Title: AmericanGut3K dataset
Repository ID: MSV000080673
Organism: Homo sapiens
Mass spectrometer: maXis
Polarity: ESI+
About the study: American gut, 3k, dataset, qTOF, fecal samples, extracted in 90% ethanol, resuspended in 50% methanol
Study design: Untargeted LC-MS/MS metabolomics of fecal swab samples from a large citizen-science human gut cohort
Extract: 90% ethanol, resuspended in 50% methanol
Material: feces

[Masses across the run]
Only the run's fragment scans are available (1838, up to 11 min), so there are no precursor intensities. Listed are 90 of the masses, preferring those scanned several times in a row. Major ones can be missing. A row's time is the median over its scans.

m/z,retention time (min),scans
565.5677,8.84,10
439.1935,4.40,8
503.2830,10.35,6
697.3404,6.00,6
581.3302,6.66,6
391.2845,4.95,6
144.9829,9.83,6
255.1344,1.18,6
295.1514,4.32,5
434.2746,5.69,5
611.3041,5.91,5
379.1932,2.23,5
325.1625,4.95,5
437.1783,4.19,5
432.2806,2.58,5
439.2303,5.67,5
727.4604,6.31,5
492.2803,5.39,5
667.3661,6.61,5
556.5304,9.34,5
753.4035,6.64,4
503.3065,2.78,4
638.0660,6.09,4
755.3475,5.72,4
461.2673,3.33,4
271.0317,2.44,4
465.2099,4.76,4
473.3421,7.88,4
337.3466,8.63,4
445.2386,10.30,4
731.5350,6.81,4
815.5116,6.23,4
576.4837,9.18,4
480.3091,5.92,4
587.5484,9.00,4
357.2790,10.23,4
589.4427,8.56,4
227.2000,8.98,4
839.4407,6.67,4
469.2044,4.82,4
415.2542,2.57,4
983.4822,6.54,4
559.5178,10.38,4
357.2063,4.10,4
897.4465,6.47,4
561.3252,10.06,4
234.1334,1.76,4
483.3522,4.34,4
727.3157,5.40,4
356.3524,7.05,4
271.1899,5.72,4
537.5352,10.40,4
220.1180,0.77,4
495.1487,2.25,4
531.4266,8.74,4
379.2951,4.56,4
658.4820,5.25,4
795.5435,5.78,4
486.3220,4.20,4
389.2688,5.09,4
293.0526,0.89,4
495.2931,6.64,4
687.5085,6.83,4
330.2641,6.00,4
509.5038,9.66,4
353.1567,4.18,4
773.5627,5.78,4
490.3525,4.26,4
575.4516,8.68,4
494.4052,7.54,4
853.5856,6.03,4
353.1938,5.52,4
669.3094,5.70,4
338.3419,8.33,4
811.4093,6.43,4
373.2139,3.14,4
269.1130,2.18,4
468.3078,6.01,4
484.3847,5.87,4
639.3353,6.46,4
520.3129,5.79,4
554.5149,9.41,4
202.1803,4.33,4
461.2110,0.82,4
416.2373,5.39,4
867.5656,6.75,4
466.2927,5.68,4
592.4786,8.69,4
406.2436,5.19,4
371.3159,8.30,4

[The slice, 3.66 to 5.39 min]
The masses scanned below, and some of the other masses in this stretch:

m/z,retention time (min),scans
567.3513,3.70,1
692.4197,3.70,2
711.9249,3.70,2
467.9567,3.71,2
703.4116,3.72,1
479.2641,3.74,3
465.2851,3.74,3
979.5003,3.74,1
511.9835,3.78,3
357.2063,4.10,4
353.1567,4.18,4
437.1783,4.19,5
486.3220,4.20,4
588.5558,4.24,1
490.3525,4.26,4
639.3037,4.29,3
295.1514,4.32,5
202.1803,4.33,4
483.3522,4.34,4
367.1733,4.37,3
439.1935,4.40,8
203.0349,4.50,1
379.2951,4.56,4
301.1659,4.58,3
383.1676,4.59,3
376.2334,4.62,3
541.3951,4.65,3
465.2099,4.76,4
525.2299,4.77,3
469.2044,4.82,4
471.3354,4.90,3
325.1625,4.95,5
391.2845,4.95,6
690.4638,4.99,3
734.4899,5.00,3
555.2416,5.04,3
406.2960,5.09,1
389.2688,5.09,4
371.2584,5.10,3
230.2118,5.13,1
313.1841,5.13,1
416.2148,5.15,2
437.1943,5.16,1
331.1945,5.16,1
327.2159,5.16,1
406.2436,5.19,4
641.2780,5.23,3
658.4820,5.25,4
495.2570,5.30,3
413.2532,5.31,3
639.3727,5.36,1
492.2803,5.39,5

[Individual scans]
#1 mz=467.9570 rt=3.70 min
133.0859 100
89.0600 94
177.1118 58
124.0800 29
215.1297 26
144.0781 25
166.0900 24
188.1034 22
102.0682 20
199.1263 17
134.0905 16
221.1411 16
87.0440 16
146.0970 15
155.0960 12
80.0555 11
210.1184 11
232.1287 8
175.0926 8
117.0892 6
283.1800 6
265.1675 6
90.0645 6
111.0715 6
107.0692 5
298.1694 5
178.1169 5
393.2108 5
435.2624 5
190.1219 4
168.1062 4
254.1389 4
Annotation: Small ions: 146.0970 C10H12N+, 107.0692 C4H11O3+, 89.0600 C4H9O2+, 87.0440 C4H7O2+.

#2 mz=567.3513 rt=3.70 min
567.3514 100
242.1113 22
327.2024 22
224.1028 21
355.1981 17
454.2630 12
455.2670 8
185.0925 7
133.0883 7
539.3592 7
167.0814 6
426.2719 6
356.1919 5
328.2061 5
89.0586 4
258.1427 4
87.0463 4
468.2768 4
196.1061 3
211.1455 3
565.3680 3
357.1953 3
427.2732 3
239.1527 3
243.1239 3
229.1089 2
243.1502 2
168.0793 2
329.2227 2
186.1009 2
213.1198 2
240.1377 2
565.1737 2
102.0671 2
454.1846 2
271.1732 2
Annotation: Ion C27H47N6O7+, likely [M+H]+ of C27H46N6O7; structure open. (p = 0.75).
Candidates for C27H46N6O7 [M+H]+, with the chance of each:
Cyclo(glycylleucylvalylleucylprolylseryl), CC(C)CC1N=C(O)C(C(C)C)N=C(O)C(CC(C)C)N=C(O)CN=C(O)C(CO)N=C(O)C2CCCN2C1=O, p=0.38
CCC(C)C1NC(=O)C(C(C)C)NC(=O)C(C(C)C)NC(=O)C(C)NC(=O)C(CO)NC(=O)C2CCCN2C1=O (in silico), p=0.03
other, p=0.59

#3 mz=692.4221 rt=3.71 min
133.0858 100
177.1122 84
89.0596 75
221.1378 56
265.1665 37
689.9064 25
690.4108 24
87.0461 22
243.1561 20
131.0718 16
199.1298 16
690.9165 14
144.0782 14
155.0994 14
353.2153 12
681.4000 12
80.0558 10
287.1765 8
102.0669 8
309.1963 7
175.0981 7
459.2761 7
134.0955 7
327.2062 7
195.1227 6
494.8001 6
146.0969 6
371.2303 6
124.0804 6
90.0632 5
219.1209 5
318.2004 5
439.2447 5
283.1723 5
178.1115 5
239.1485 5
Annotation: Best ion formula, uncertain: C34H62NO13+. A better scan would help confirm this. (p = 0.87)

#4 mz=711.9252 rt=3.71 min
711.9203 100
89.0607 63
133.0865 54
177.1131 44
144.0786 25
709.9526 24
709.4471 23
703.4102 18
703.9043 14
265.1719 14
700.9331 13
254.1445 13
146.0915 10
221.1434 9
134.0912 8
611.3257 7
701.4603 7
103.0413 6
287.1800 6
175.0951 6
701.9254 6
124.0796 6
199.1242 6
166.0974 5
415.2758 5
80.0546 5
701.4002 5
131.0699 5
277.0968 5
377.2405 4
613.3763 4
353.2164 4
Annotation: Small ions: 146.0915 C5H12N3O2+, 89.0607 C4H9O2+.

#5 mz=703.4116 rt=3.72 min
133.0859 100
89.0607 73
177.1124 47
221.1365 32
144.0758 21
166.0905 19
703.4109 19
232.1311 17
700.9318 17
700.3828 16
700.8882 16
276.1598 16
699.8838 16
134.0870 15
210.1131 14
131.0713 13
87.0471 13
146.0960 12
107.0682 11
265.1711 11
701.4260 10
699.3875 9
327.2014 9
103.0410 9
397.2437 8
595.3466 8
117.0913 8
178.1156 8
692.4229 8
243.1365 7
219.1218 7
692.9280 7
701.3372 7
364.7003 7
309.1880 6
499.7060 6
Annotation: Small ions: 146.0960 C10H12N+, 144.0758 C5H10N3O2+, 131.0713 C6H11O3+, 117.0913 C6H13O2+, 89.0607 C4H9O2+.

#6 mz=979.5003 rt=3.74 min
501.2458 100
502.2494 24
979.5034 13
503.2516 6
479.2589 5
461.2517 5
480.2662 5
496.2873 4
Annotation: Best ion formula, uncertain: C52H76NaO16+. Another ion of the same compound would help confirm this. (p = 0.71)

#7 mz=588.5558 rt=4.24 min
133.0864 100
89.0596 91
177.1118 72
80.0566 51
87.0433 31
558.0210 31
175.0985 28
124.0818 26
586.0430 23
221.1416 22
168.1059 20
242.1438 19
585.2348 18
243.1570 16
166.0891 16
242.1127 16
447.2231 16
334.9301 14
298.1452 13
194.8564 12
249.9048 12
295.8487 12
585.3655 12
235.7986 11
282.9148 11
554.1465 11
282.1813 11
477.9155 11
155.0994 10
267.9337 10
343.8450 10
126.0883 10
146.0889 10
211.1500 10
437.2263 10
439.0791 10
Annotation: Small ions: 89.0596 C4H9O2+, 87.0433 C4H7O2+.

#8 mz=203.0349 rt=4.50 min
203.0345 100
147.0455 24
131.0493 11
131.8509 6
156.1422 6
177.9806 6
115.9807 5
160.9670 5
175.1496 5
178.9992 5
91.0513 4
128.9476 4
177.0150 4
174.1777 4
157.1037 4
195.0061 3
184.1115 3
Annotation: The ion is C11H7O4+. A better scan would help confirm this.

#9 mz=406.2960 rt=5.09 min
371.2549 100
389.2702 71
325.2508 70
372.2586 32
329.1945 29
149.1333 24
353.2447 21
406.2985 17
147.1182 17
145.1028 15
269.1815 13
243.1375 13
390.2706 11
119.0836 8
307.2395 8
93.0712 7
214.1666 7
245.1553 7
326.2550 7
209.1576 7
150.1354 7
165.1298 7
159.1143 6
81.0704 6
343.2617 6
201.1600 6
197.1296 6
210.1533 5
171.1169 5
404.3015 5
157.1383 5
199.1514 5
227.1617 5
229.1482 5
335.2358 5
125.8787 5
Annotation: The ion is C24H40NO4+. A better scan would help confirm this.

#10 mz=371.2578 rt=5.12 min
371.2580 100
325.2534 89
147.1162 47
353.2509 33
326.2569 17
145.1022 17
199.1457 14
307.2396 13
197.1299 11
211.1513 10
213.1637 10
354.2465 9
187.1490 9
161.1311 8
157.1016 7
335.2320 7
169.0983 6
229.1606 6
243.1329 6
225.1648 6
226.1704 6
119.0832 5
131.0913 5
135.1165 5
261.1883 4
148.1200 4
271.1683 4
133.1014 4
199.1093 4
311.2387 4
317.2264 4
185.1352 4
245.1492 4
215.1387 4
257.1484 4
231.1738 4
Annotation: The ion is C24H35O3+. A better scan would help confirm this. (p = 0.97)

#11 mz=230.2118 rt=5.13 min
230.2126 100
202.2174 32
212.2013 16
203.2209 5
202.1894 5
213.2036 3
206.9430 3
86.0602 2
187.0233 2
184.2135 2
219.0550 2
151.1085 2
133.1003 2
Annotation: Ion C13H28NO2+, likely [M+H]+ of C13H27NO2; structure open. A better scan would help confirm this. (p = 0.78).
Candidates for C13H27NO2 [M+H]+, with the chance of each:
CCCCCCCNCCCCCC(=O)O, p=0.13
other, p=0.87

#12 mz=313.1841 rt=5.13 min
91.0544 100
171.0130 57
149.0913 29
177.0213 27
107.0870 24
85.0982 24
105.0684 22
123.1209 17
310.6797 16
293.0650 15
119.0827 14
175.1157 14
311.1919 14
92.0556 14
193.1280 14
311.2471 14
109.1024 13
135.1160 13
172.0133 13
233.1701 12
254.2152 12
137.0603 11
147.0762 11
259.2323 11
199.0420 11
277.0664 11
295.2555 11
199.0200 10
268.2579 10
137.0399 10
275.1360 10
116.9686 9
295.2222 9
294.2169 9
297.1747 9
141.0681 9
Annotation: Small ions: 149.0913 C5H13N2O3+, 147.0762 C5H11N2O3+, 91.0544 C7H7+.

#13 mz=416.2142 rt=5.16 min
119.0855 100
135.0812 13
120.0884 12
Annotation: Best ion formula, uncertain: C17H30N5O7+. The call may need more than this one scan. (p = 0.55)

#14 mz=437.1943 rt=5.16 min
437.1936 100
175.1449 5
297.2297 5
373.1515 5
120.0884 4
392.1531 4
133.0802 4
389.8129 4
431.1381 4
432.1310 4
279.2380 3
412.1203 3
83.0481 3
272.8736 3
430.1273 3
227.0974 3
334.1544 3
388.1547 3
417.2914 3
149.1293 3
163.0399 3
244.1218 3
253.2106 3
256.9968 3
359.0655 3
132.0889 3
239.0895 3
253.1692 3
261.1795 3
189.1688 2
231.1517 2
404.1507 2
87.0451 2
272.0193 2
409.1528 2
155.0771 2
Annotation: Best ion formula, uncertain: C24H30NaO6+. A better scan would help confirm this.

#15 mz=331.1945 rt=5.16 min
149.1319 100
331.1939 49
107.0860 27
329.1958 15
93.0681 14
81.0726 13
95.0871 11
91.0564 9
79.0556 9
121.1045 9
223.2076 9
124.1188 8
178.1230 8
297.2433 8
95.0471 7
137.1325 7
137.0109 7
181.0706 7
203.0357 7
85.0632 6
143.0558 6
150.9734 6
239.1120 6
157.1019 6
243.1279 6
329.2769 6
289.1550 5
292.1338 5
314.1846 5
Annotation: Small ions: 157.1019 C12H13+, 149.1319 C11H17+, 137.1325 C10H17+, 107.0860 C8H11+.

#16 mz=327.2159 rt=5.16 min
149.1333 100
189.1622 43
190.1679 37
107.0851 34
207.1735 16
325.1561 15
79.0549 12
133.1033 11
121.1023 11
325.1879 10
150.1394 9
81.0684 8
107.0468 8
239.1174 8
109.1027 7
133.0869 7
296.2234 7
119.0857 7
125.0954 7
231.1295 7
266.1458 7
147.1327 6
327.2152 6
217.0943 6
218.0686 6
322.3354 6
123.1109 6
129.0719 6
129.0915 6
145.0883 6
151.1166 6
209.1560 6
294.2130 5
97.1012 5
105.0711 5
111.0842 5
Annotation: Best ion formula, uncertain: C18H31O5+. (p = 0.58).
Candidates for C18H30O5 [M+H]+, with the chance of each:
CC(=O)OCC12C(CO)CCCC1C(C)(C)CCC2OC(C)=O, p=0.14
other, p=0.86

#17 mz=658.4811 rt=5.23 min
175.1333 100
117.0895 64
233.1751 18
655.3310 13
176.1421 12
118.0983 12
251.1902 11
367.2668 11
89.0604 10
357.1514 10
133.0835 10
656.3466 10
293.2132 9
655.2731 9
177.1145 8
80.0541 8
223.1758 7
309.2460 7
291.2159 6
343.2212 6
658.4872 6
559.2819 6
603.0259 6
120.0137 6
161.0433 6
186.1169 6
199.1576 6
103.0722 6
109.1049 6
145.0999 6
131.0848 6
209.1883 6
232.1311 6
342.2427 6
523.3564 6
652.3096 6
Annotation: Small ions: 131.0848 C10H11+, 118.0983 C4H12N3O+, 89.0604 C4H9O2+.

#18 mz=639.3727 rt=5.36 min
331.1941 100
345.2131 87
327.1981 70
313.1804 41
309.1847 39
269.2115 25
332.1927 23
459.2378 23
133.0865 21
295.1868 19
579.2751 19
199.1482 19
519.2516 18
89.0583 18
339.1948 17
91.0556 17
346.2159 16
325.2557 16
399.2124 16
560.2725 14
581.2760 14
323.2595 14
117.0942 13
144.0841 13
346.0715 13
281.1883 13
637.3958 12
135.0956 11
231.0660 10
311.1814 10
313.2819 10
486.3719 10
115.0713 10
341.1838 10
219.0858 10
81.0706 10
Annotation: Small ions: 81.0706 C6H9+.

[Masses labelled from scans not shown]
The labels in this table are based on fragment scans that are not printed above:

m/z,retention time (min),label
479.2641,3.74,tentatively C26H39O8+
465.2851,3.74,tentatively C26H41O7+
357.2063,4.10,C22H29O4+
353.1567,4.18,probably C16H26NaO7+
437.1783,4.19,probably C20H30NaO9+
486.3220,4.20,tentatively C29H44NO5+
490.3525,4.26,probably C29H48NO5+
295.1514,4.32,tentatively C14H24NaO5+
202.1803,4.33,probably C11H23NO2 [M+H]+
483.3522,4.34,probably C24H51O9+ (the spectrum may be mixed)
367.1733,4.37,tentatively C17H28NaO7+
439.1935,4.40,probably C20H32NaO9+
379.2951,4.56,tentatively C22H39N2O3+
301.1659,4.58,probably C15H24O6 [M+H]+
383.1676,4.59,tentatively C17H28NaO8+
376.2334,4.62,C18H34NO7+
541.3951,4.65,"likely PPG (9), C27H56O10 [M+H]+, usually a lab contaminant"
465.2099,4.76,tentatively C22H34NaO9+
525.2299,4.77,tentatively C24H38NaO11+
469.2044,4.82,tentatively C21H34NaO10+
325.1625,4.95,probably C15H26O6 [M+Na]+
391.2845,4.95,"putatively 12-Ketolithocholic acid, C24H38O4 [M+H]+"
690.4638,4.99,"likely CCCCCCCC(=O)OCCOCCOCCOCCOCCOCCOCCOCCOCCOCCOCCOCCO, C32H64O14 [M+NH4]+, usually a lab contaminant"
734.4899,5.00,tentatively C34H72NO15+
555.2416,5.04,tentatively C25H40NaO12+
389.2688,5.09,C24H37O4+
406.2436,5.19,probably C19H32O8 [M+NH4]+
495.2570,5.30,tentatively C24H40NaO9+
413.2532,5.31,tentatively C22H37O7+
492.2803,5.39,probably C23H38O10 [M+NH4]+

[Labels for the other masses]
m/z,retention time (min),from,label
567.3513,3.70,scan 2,probably C27H46N6O7 [M+H]+
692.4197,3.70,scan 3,"tentatively C34H62NO13+, in a PEG-type series, so probably a contaminant"
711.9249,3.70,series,"likely a PEG-type polymer or detergent, in a series with steps of C2H4O"
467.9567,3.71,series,"likely a PEG-type polymer or detergent, in a series with steps of C2H4O"
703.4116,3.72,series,"likely a PEG-type polymer or detergent, in a series with steps of C2H4O"
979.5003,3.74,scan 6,tentatively C52H76NaO16+
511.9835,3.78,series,"likely a PEG-type polymer or detergent, in a series with steps of C2H4O"
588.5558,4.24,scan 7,not assigned
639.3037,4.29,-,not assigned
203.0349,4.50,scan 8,probably C11H7O4+
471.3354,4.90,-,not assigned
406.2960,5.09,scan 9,probably C24H40NO4+
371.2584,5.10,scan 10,probably C24H35O3+
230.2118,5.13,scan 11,probably C13H27NO2 [M+H]+
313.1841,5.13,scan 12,not assigned
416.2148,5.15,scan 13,tentatively C17H30N5O7+
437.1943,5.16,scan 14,tentatively C24H30NaO6+
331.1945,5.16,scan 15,not assigned
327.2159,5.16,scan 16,tentatively C18H31O5+
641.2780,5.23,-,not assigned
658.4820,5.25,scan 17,not assigned
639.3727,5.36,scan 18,not assigned